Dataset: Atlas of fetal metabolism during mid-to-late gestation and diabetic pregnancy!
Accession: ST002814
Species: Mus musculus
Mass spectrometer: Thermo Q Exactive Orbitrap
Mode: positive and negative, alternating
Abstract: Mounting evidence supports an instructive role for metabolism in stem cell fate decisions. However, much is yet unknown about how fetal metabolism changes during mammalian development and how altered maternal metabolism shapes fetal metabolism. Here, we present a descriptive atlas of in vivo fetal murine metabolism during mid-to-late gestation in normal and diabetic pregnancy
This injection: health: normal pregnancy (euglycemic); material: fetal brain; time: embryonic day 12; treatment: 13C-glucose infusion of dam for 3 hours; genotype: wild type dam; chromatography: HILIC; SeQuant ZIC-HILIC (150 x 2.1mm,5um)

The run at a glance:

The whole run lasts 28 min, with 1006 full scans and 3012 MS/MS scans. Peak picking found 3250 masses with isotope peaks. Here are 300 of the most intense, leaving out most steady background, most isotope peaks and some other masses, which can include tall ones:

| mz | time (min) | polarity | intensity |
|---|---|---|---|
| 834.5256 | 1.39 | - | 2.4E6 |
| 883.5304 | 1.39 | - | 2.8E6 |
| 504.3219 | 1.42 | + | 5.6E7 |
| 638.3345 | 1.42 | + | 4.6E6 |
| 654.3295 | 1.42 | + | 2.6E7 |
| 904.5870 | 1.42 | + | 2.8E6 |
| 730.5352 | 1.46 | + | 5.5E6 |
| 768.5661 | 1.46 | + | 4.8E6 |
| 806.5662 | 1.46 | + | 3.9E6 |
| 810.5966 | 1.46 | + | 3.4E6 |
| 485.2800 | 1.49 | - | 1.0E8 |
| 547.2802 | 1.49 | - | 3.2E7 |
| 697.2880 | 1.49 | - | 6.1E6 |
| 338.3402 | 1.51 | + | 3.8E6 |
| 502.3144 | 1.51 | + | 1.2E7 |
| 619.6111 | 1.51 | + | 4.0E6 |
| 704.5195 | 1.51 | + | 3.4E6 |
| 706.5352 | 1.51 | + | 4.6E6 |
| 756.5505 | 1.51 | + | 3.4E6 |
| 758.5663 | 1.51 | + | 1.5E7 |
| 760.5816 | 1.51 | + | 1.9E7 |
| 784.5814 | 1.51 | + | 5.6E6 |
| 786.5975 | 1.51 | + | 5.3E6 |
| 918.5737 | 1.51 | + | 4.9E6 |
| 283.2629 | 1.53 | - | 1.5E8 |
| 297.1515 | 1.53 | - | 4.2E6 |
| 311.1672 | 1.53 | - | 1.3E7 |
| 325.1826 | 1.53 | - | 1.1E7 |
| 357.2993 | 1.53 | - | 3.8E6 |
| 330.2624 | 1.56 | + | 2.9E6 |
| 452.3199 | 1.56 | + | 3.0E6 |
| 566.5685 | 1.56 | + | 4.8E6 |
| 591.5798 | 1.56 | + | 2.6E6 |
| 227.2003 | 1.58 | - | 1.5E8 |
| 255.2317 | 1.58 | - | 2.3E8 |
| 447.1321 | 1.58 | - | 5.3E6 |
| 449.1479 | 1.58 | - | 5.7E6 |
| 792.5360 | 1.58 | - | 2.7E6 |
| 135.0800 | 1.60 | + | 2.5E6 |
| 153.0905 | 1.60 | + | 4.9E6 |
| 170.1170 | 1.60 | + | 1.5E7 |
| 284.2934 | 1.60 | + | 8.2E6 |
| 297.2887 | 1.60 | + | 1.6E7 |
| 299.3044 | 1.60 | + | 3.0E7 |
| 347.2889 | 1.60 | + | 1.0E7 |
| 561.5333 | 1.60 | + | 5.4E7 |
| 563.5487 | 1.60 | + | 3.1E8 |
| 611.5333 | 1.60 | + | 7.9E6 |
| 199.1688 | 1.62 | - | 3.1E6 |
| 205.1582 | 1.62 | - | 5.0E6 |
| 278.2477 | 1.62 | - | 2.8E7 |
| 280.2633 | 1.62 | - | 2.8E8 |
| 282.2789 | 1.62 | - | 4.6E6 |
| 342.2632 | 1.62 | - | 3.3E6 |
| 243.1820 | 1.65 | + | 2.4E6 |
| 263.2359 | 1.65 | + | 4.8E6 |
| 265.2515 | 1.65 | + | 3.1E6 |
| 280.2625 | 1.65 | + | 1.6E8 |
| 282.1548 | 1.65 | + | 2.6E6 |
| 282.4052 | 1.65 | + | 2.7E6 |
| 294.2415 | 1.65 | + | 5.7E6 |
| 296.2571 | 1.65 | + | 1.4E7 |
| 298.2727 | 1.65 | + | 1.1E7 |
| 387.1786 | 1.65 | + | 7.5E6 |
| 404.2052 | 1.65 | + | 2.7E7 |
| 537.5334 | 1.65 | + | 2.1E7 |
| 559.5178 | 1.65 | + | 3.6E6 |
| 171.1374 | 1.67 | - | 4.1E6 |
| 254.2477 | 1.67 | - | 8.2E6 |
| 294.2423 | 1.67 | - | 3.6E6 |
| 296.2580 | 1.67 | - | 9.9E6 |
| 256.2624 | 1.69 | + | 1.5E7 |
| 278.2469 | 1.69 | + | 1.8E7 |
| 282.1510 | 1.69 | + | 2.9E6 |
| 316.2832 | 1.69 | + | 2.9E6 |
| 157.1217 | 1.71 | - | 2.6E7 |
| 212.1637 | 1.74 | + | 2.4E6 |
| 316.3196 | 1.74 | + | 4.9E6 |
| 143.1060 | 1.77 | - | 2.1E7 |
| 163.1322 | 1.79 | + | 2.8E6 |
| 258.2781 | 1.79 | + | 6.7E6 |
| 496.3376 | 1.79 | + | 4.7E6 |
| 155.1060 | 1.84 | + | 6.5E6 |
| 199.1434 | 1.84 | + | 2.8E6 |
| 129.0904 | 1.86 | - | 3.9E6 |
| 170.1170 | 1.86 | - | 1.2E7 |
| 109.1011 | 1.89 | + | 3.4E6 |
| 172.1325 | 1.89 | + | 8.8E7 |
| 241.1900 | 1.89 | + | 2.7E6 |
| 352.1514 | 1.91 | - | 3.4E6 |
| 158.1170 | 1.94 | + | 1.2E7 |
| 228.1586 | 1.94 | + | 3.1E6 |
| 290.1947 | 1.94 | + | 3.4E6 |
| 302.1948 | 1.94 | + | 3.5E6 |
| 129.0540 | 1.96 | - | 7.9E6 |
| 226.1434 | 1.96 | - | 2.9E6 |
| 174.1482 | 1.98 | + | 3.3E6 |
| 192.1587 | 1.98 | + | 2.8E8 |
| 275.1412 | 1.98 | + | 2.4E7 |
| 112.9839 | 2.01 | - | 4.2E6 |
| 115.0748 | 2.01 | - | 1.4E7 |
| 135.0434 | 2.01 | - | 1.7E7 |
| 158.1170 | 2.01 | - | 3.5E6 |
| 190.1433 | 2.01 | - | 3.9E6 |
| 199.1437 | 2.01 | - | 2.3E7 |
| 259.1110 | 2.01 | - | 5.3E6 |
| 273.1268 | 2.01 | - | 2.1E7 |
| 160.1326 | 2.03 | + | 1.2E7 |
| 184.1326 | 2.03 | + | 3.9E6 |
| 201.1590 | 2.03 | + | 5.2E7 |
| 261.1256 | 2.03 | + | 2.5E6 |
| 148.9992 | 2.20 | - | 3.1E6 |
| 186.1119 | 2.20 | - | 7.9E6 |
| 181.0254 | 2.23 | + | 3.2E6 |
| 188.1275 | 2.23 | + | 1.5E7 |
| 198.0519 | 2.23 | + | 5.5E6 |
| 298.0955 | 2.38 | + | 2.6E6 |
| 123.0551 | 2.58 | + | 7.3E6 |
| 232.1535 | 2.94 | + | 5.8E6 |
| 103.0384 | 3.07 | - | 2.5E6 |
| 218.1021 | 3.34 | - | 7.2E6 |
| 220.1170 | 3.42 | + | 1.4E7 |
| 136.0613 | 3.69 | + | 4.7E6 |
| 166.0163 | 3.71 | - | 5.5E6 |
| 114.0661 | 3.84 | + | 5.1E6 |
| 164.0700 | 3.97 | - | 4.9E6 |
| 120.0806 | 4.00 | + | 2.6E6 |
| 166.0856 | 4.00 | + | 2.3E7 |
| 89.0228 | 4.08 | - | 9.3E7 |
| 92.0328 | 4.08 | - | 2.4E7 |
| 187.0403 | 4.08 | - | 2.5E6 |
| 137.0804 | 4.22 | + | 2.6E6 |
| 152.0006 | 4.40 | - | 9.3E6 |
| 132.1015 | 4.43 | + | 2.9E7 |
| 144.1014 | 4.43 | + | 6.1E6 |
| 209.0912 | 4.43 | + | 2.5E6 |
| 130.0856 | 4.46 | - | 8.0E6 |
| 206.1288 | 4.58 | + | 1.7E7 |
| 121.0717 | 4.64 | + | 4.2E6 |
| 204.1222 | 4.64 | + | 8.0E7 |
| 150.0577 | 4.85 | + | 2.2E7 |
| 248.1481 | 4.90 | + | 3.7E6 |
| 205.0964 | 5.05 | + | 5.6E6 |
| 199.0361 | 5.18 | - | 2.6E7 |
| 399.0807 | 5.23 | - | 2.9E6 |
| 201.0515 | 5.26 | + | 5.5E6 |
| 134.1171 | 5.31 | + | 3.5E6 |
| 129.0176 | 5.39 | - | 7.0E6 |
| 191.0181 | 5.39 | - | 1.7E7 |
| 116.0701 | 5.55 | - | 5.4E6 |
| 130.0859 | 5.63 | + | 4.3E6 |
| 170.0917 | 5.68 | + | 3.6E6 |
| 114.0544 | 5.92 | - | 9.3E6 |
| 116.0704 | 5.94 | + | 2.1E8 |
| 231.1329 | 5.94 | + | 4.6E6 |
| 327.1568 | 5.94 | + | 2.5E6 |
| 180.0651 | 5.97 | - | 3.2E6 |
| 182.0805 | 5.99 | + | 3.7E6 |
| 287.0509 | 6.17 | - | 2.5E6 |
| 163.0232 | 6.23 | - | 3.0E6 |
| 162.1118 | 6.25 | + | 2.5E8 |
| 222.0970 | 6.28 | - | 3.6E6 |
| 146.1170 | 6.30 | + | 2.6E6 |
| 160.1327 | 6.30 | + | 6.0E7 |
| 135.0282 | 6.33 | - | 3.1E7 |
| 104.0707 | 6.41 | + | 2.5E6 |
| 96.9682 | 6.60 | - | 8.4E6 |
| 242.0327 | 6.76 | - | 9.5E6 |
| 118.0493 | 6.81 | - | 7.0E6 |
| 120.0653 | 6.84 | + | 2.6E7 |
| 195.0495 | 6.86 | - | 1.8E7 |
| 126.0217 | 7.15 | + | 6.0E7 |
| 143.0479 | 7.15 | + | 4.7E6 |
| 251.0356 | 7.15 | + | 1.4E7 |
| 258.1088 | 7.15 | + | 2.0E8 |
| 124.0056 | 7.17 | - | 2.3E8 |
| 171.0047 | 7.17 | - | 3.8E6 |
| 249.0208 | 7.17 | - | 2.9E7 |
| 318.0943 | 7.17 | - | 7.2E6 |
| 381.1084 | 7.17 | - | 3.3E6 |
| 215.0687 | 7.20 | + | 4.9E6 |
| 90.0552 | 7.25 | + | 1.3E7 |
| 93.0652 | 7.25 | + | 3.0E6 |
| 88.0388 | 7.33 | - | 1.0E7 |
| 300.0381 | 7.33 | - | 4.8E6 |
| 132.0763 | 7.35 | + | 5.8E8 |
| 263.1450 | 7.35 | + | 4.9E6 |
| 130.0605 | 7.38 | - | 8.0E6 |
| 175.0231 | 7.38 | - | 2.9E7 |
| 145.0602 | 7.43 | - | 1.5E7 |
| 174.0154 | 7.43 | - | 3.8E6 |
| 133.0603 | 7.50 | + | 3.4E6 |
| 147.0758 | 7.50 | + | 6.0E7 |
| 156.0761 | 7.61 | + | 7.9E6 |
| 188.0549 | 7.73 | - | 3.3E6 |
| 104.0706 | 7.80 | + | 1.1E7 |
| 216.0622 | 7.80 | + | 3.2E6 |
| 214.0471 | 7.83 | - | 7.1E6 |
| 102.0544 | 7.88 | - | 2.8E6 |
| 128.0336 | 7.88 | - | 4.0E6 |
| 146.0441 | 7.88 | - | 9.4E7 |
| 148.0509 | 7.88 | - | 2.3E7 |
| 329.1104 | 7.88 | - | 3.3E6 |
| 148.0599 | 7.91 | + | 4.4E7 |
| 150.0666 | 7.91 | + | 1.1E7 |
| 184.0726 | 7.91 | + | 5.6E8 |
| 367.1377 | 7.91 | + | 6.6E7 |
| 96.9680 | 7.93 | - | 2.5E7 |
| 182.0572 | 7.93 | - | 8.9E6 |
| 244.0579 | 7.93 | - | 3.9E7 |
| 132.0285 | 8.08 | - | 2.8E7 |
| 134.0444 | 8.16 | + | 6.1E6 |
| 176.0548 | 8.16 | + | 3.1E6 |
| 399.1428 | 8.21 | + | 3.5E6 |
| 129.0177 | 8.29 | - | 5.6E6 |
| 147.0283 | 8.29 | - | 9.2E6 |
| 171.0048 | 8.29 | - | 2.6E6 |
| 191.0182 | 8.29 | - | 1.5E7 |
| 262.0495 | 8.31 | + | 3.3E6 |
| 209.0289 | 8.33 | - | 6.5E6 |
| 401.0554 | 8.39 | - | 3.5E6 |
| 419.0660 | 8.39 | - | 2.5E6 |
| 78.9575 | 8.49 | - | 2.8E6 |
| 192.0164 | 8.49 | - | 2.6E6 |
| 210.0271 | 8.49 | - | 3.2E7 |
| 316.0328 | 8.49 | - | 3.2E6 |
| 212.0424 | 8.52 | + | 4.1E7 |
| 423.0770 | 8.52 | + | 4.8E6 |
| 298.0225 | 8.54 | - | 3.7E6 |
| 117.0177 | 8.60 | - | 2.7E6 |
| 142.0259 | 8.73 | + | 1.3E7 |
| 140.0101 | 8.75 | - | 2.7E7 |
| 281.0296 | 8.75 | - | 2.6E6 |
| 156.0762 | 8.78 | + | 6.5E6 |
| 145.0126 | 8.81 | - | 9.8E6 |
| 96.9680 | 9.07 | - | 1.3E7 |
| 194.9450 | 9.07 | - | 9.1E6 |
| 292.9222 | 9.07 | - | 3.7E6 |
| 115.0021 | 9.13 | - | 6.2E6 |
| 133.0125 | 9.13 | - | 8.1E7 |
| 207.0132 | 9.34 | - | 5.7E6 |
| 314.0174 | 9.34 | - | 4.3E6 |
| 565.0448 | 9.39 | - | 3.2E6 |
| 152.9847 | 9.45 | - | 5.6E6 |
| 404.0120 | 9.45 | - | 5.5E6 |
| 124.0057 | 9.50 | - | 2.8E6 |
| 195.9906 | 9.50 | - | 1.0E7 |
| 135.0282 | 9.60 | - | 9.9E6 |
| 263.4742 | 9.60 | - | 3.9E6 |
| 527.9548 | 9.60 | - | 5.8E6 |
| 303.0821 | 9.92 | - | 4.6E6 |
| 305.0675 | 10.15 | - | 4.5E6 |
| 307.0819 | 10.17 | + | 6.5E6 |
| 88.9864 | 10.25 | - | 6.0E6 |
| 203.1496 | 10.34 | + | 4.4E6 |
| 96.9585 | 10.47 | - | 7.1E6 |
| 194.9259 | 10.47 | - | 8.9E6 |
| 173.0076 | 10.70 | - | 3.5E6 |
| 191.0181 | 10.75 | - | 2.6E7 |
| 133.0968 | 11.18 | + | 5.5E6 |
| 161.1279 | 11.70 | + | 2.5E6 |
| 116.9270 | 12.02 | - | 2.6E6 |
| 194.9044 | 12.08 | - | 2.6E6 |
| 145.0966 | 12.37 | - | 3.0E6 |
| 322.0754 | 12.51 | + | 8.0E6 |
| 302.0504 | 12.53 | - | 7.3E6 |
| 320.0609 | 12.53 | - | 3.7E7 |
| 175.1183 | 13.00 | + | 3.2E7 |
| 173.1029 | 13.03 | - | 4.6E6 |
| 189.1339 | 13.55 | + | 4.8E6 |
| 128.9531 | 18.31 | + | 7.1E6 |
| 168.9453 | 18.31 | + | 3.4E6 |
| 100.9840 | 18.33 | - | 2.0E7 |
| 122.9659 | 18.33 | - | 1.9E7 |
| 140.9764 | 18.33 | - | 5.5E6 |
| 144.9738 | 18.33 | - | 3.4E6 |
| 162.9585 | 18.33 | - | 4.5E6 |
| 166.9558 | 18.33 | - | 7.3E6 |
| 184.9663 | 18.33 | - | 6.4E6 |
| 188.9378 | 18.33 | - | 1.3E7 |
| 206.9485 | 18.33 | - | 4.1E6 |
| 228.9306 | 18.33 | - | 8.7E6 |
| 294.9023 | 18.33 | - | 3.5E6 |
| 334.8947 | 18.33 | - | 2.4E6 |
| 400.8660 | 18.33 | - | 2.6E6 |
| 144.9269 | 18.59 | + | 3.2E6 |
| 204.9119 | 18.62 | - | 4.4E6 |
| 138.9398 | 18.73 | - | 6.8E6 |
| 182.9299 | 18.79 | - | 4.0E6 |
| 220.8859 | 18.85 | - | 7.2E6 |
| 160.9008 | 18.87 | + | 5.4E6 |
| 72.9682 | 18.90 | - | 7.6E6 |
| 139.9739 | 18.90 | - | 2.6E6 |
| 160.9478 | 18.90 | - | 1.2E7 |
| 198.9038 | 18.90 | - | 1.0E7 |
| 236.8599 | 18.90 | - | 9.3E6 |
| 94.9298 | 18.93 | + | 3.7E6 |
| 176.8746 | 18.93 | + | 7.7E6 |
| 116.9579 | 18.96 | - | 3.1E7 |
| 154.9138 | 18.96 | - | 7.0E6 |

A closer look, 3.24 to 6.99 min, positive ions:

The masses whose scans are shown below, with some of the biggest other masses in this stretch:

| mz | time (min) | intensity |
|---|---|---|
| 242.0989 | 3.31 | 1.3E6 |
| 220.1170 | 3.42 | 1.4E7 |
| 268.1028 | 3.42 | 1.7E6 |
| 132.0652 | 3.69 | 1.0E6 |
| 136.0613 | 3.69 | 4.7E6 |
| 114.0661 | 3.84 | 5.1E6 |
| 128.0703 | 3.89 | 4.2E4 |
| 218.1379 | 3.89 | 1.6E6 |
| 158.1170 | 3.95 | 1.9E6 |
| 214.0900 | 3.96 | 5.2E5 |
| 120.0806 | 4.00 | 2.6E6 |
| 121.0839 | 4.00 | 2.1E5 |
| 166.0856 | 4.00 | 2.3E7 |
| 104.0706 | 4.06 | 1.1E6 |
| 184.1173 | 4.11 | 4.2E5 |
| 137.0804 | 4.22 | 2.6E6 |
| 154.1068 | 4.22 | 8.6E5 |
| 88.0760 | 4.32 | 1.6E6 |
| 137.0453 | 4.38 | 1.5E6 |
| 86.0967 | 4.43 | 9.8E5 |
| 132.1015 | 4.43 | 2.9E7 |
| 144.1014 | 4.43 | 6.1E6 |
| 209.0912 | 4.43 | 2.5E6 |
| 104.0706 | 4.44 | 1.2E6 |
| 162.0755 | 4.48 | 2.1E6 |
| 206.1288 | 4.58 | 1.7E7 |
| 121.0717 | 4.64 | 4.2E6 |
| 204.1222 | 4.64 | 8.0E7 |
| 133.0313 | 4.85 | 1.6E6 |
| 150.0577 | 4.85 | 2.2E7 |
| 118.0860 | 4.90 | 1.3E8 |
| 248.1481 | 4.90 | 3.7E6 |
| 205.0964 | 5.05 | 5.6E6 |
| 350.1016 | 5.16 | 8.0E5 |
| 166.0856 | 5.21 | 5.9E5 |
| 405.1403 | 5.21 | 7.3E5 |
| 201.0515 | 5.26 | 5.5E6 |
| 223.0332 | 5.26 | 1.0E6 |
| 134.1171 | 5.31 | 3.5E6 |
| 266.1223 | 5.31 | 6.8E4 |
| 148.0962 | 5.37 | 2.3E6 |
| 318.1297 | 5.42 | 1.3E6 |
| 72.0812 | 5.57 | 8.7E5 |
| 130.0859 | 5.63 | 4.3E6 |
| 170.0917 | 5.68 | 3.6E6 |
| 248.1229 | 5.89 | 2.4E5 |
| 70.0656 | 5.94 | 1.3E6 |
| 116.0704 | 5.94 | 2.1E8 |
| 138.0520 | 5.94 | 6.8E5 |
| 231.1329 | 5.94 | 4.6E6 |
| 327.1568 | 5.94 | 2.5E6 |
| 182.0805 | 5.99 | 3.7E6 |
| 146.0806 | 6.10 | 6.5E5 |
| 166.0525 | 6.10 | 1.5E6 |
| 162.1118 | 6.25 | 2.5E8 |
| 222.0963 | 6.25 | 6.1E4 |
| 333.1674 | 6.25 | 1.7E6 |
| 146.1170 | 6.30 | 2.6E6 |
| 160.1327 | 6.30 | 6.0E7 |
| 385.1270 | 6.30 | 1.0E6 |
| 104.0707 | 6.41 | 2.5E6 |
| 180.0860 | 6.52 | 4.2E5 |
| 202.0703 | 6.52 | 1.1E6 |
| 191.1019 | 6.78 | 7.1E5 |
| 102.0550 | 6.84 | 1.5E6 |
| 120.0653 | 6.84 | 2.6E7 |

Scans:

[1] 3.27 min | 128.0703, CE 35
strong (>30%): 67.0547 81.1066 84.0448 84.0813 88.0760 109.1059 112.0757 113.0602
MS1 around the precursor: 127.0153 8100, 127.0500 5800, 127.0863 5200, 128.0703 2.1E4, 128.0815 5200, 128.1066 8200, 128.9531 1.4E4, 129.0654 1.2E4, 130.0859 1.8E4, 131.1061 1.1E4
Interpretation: Precursor loses CO2 to 84.0813. Tentative composition C6H10NO2+. Confidence 0.76.
Structure candidates for C6H9NO2 [M+H]+, most likely first: 2-oxa-4-azabicyclo[3.2.1]octan-3-one, O=C1NC2CCC(C2)O1: 0.09 | 1-methyl-2-oxa-4-azabicyclo[3.1.1]heptan-3-one, CC12CC(C1)NC(=O)O2: 0.05 | none of these: 0.86

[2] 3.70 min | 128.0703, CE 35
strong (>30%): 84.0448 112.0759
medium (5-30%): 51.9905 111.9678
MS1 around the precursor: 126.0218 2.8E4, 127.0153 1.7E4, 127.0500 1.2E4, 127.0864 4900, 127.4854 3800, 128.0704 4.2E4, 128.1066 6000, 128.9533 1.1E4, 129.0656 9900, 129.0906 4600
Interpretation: Ion C6H10NO2+, likely [M+H]+ of C6H9NO2; structure open. Confidence 0.76.

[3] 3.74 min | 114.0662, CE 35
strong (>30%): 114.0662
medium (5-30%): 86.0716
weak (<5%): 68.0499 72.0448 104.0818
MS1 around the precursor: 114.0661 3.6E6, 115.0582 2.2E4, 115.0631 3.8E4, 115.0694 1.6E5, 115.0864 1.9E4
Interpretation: Precursor loses CO to 86.0716. Fragment formulas: 86.0716 C3H8N3+, 72.0448 C3H6NO+. [M+H]+ of C4H7N3O, probably Creatinine, CN1CC(=O)NC1=N. Confidence 0.71.
Structure candidates, most likely first: Creatinine, CN1CC(=O)NC1=N as [M+H]+: 0.71 | Creatine, CN(CC(=O)O)C(=N)N as [M+H-H2O]+: 0.05 | none of these: 0.24

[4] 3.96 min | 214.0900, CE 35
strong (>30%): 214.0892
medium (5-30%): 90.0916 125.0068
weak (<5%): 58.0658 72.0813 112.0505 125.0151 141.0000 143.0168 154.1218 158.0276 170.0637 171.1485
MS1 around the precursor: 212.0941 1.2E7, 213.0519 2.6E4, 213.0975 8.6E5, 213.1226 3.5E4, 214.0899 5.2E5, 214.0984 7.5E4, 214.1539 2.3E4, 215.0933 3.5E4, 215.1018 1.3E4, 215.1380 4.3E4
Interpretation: Tentative composition C7H18NO4S+. What was isolated is the M+2 isotope of that ion.

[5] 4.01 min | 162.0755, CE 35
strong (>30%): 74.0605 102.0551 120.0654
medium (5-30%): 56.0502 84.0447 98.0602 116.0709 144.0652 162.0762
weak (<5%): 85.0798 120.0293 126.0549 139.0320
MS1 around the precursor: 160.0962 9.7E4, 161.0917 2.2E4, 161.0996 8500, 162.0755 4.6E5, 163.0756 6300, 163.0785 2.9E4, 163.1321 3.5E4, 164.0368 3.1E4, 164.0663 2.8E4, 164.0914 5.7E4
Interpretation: Ion C6H12NO4+, likely [M+H]+ of C6H11NO4; structure open. Confidence 0.99.
Structure candidates for C6H11NO4 [M+H]+, most likely first: N-acetyl-threonine, CC(=O)NC(C(=O)O)C(C)O: 0.35 | none of these: 0.65

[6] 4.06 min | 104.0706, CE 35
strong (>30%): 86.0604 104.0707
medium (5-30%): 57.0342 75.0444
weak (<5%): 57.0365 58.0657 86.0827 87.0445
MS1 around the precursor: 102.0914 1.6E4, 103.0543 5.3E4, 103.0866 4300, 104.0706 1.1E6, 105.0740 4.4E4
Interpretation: Precursor loses H2O to 86.0604. [M+H]+ of C4H9NO2; a weak lead is 3-aminoisobutanoic acid, CC(CN)C(=O)O or something close to it. Confidence 0.69.
Structure candidates for C4H9NO2 [M+H]+, most likely first: 3-aminoisobutanoic acid, CC(CN)C(=O)O: 0.40 | none of these: 0.60

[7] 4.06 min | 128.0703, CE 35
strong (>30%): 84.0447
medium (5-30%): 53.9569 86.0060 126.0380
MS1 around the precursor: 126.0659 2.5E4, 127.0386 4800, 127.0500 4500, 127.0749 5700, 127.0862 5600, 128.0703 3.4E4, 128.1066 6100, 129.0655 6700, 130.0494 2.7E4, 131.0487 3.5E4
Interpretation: Ion C6H10NO2+, likely [M+H]+ of C6H9NO2; structure open. Confidence 0.75.

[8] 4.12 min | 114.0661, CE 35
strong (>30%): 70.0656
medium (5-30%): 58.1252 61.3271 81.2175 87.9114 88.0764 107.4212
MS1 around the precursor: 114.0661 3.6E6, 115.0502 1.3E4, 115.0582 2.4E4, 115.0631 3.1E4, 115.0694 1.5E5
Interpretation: Tentative composition C4H8N3O+. Some main peaks are unassigned, so the spectrum may be mixed.

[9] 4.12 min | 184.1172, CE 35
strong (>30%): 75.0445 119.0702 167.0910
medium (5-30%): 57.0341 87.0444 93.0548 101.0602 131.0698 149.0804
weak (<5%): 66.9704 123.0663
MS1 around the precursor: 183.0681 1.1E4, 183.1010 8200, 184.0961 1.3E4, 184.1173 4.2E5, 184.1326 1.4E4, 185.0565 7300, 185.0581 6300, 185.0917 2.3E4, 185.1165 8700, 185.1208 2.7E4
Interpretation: Ion C6H18NO5+, likely [M+NH4]+ of C6H14O5; structure open. Confidence 1.00. Likely class: Glycerolipids.
Structure candidates for C6H14O5 [M+NH4]+, most likely first: Diglycerol, OCC(O)COCC(O)CO: 0.48 | none of these: 0.52

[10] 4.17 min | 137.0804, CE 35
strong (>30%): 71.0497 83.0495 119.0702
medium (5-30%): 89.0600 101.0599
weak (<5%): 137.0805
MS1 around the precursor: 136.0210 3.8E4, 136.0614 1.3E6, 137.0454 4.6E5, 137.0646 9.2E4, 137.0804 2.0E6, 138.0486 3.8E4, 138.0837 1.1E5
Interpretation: Precursor loses H2O to 119.0702, 2 H2O to 101.0599, 3 H2O to 83.0495. [M+H]+ of C5H12O4, probably Pentaerythritol, OCC(CO)(CO)CO. Confidence 0.73. Likely class: Organooxygen compounds.
Structure candidates for C5H12O4 [M+H]+, most likely first: Pentaerythritol, OCC(CO)(CO)CO: 0.73 | 2-Methylerythritol, CC(O)(CO)C(O)CO: 0.04 | none of these: 0.23

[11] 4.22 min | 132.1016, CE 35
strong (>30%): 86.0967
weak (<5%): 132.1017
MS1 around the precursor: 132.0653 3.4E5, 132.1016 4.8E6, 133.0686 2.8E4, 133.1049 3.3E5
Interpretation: Precursor loses CH2O2 to 86.0967. Ion C6H14NO2+, likely [M+H]+ of C6H13NO2; structure open. Confidence 0.75. Likely class: Carboxylic acids and derivatives.
Structure candidates for C6H13NO2 [M+H]+, most likely first: Isoleucine, CCC(C)C(N)C(=O)O: 0.27 | Leucine, CC(C)CC(N)C(=O)O: 0.05 | none of these: 0.68

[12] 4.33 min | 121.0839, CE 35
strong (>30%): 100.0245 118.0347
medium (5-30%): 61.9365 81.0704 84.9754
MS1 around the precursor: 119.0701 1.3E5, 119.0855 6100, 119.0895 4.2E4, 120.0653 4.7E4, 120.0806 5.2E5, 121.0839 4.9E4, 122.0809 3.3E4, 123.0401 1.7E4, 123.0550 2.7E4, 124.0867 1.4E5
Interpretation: Tentative composition C8H10N+. What was isolated is the M+1 isotope of that ion.

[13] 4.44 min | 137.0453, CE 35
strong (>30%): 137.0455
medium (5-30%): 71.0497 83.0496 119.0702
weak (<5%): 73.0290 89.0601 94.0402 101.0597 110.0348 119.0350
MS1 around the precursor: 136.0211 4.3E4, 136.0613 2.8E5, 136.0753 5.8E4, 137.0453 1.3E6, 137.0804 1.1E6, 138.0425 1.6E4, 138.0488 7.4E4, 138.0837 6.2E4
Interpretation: Assigned product ions: 110.0348 C4H4N3O+, 94.0402 C4H4N3+. The ion is C5H5N4O+.

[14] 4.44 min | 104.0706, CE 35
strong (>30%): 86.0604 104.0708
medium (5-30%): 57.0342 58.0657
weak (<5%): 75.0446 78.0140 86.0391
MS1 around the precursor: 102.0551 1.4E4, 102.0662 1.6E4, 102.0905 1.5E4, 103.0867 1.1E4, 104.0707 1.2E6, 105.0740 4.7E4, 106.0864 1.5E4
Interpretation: Precursor loses H2O to 86.0604. Fragment formulas: 86.0604 C4H8NO+, 58.0657 C3H8N+, 57.0342 C3H5O+. [M+H]+ of C4H9NO2; a weak lead is 3-aminoisobutanoic acid, CC(CN)C(=O)O or something close to it. Confidence 0.70.
Structure candidates for C4H9NO2 [M+H]+, most likely first: 3-aminoisobutanoic acid, CC(CN)C(=O)O: 0.40 | none of these: 0.60

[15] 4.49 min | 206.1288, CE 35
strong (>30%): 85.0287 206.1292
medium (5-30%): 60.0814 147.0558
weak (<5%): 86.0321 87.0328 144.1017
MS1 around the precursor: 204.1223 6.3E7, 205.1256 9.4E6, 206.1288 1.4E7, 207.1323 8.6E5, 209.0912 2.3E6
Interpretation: Precursor loses C3H9N to 147.0558. Tentative composition C9H18NO4+. Confidence 0.88. Likely class: Carboxylic acids and derivatives. What was isolated is the M+2 isotope of that ion.

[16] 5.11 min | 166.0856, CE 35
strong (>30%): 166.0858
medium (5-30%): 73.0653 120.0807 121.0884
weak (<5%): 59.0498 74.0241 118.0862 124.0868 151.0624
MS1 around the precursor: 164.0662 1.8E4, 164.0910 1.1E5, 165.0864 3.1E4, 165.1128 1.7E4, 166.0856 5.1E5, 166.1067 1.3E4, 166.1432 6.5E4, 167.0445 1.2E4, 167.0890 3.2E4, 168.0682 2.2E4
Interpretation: Fragments: 120.0807 C8H10N+, 74.0241 C2H4NO2+, 73.0653 C4H9O+. Ion C9H12NO2+, likely [M+H]+ of C9H11NO2; structure open. Confidence 0.93.
Structure candidates for C9H11NO2 [M+H]+, most likely first: 2-(4-aminophenyl)propanoic acid, CC(C(=O)O)c1ccc(N)cc1: 0.15 | Phenylalanine, NC(Cc1ccccc1)C(=O)O: 0.05 | 2-methyl-2-pyridin-3-ylpropanoic acid, CC(C)(C(=O)O)c1cccnc1: 0.04 | none of these: 0.76

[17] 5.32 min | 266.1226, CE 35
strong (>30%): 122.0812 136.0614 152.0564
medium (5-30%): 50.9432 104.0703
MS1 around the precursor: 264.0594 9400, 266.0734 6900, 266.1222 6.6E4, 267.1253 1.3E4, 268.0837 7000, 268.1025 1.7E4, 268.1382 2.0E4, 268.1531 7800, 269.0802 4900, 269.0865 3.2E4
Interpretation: Precursor loses C6H10O5 to 104.0703. Low-mass fragments fit 122.0812 C4H12NO3+, 104.0703 C4H10NO2+. No formula scored well. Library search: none.

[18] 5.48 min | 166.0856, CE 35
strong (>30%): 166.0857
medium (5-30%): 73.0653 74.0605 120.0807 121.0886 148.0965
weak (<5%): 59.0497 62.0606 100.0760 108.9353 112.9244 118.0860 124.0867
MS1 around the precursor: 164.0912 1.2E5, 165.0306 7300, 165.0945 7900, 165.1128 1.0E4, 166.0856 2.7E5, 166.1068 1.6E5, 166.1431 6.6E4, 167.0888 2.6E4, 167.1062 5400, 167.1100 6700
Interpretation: The ion is C9H12NO2+. Confidence 0.99.
Structure candidates for C9H11NO2 [M+H]+, most likely first: 2-(4-aminophenyl)propanoic acid, CC(C(=O)O)c1ccc(N)cc1: 0.09 | Phenylalanine, NC(Cc1ccccc1)C(=O)O: 0.05 | none of these: 0.86

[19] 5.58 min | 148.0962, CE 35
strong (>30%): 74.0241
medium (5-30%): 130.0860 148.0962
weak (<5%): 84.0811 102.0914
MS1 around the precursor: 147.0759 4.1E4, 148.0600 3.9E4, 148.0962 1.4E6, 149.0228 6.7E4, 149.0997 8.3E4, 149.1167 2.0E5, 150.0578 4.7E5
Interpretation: [M+H]+ of Hydroxyisoleucine (C6H13NO3); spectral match. CC(O)C(C)C(N)C(=O)O. Compound class: Organic acids and derivatives > Carboxylic acids and derivatives.

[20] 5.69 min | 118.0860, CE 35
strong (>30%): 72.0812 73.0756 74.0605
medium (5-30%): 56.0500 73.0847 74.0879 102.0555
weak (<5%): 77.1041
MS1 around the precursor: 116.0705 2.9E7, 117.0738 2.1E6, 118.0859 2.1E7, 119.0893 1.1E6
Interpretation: The ion is C5H12NO2+. Confidence 1.00. Likely class: Carboxylic acids and derivatives.

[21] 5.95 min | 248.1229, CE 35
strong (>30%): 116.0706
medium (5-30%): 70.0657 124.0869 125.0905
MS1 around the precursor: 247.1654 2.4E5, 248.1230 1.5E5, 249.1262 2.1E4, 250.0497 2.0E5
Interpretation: Low-mass fragments fit 124.0869 C6H10N3+, 116.0706 C5H10NO2+, 70.0657 C4H8N+. Commonly read as 70.0657 (proline immonium), though other structures fit. Candidate ion formulas, none certain: C9H18N3O5+, score 0.87. If right, neutral C9H17N3O5, [M+H]+. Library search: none.

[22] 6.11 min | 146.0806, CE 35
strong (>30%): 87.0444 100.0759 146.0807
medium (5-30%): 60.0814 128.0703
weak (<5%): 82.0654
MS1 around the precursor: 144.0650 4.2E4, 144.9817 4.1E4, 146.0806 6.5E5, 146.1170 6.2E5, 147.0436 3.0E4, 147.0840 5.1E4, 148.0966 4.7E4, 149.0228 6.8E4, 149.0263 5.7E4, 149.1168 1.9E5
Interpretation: Assigned ions: 128.0703 C6H10NO2+, 100.0759 C5H10NO+, 87.0444 C4H7O2+, 60.0814 C3H10N+. Ion C6H12NO3+, likely [M+H]+ of C6H11NO3; structure open. Confidence 0.98. Likely class: Carboxylic acids and derivatives.
Structure candidates for C6H11NO3 [M+H]+, most likely first: CN1CC(O)CC1C(=O)O: 0.11 | O=C(O)C1CCC(O)CN1: 0.03 | none of these: 0.86

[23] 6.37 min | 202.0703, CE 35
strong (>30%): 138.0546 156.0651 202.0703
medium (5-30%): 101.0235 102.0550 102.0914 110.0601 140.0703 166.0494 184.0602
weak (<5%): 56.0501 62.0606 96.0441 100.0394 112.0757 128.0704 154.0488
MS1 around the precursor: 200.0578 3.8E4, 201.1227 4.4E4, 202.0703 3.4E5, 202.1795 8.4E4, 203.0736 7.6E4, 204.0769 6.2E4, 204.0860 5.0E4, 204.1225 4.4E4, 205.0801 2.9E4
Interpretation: The ion is C8H12NO5+. Confidence 1.00. Likely class: Carboxylic acids and derivatives.

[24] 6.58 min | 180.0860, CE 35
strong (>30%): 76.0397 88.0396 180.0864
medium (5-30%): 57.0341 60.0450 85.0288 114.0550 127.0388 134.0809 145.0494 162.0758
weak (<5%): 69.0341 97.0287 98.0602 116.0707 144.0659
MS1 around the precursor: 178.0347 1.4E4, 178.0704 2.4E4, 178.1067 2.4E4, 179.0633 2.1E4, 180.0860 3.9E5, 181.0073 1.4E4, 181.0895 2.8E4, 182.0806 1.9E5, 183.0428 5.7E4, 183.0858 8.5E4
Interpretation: Ion C6H14NO5+, likely [M+H]+ of C6H13NO5; structure open. Confidence 0.99.
Structure candidates for C6H13NO5 [M+H]+, most likely first: 2-(2,3,4-trihydroxybutylamino)acetic acid, O=C(O)CNCC(O)C(O)CO: 0.42 | Tricine, O=C(O)CNC(CO)(CO)CO: 0.22 | 2-amino-3-(2,3-dihydroxypropoxy)propanoic acid, NC(COCC(O)CO)C(=O)O: 0.05 | none of these: 0.31

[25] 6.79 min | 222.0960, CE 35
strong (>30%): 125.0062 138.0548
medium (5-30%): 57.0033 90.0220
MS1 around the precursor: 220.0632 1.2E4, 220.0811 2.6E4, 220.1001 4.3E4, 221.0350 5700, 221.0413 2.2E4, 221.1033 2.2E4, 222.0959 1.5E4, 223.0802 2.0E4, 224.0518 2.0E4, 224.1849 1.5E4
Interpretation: The ion is C8H16NO6+. A better scan would help confirm this. Confidence 0.97.
Structure candidates for C8H15NO6 [M+H]+, most likely first: N-Acetyl-D-Mannosamine, CC(=O)NC(C=O)C(O)C(O)C(O)CO: 0.10 | N-acetylglucosamine, CC(=O)NC1C(O)OC(CO)C(O)C1O: 0.10 | none of these: 0.80

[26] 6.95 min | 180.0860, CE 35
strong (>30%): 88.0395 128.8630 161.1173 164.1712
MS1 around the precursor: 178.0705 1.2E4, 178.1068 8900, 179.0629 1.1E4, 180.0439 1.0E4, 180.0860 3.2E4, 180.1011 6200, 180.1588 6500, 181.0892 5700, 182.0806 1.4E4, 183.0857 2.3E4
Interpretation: Tentative composition C6H14NO5+. Some main peaks are unassigned, so the spectrum may be mixed.

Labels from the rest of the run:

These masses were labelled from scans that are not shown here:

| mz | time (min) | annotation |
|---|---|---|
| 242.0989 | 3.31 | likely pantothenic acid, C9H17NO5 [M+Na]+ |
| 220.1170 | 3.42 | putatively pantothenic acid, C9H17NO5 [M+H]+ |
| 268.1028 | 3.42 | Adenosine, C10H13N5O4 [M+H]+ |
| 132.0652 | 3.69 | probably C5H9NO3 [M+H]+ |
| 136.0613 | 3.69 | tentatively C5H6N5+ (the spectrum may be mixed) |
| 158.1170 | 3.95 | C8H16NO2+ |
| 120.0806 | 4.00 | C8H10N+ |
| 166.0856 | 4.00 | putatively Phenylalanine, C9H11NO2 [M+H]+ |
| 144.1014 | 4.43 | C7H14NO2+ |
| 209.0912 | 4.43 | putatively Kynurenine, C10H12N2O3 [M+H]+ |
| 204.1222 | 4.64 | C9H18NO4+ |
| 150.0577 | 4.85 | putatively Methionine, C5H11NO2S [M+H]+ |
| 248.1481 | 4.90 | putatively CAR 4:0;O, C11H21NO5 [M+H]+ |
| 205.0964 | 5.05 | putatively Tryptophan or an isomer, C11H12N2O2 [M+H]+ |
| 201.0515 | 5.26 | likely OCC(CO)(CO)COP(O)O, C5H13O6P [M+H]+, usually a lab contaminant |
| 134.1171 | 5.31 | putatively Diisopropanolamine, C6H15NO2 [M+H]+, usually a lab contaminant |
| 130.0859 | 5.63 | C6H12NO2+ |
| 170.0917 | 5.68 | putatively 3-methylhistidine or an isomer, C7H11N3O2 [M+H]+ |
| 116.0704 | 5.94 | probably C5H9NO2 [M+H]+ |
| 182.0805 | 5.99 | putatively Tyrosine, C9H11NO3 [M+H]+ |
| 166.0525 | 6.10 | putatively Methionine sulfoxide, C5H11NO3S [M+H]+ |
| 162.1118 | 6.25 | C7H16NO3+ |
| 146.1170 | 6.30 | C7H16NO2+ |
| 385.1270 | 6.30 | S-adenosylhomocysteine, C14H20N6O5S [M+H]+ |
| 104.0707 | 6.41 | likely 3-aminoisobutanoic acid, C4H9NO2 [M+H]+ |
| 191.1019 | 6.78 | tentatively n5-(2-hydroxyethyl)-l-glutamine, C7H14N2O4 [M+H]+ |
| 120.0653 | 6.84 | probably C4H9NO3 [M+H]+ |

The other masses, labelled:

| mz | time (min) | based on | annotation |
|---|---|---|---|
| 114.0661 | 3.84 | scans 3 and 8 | likely Creatinine, C4H7N3O [M+H]+ |
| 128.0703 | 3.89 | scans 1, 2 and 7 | probably C6H9NO2 [M+H]+ |
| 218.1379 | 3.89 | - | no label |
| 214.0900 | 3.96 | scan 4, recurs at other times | perhaps an isotope peak of C7H18NO4S+ (perhaps background, or a peak's tail) |
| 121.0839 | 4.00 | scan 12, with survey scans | probably an isotope peak of 120.0806 |
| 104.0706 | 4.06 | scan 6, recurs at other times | tentatively 3-aminoisobutanoic acid or an isomer, C4H9NO2 [M+H]+ (perhaps background, or a peak's tail) |
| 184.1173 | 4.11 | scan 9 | probably C6H14O5 [M+NH4]+ |
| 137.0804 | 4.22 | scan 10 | likely Pentaerythritol, C5H12O4 [M+H]+ |
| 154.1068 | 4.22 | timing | probably [M+NH4]+ of the molecule that gives 137.0804 (likely Pentaerythritol) |
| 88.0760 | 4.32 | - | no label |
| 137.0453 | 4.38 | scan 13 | probably C5H5N4O+ |
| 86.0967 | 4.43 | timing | probably an in-source fragment of the molecule that gives 132.1015 (C6H13NO2) |
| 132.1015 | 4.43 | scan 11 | probably C6H13NO2 [M+H]+ |
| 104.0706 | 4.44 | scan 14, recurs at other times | tentatively 3-aminoisobutanoic acid or an isomer, C4H9NO2 [M+H]+ (perhaps background, or a peak's tail) |
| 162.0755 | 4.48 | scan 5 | probably C6H11NO4 [M+H]+ |
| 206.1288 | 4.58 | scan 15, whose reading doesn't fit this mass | no label |
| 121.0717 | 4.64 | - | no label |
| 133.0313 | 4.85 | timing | probably [M+H-NH3]+ of the molecule that gives 150.0577 (putatively Methionine) |
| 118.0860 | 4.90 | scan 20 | C5H12NO2+ |
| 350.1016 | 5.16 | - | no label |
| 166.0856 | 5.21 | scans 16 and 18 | probably C9H11NO2 [M+H]+ |
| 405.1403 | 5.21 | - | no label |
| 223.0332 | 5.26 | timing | probably [M+Na]+ of the molecule that gives 201.0515 (likely OCC(CO)(CO)COP(O)O), usually a lab contaminant |
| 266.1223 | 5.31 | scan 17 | no label |
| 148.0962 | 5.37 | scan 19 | putatively Hydroxyisoleucine, C6H13NO3 [M+H]+ |
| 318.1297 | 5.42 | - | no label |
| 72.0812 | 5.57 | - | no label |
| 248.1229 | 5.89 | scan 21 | no label |
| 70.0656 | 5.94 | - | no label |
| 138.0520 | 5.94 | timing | probably [M+Na]+ of the molecule that gives 116.0704 (C5H9NO2) |
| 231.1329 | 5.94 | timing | probably [2M+H]+ of the molecule that gives 116.0704 (C5H9NO2) |
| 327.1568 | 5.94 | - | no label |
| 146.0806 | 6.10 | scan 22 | probably C6H11NO3 [M+H]+ |
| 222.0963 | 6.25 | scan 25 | probably C8H16NO6+ |
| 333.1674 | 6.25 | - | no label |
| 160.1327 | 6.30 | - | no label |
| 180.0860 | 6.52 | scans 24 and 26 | probably C6H13NO5 [M+H]+ |
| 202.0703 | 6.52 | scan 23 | C8H12NO5+ |
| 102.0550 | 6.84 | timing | probably [M+H-H2O]+ of the molecule that gives 120.0653 (C4H9NO3) |

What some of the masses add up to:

- At 4.22 min, 2 masses probably come from one molecule, likely Pentaerythritol (C5H12O4): 137.0804 [M+H]+ and 154.1068 [M+NH4]+.
- At 4.43 min, 2 masses probably come from one molecule, C6H13NO2: 132.1015 [M+H]+ and 86.0967 fragment.
- At 4.85 min, 2 masses probably come from one molecule, putatively Methionine (C5H11NO2S): 150.0577 [M+H]+ and 133.0313 [M+H-NH3]+.
- At 5.26 min, 2 masses probably come from one molecule, likely OCC(CO)(CO)COP(O)O (C5H13O6P), usually a lab contaminant: 201.0515 [M+H]+ and 223.0332 [M+Na]+.
- At 5.94 min, 3 masses probably come from one molecule, C5H9NO2: 116.0704 [M+H]+, 138.0520 [M+Na]+ and 231.1329 [2M+H]+.
- At 6.84 min, 2 masses probably come from one molecule, C4H9NO3: 120.0653 [M+H]+ and 102.0550 [M+H-H2O]+.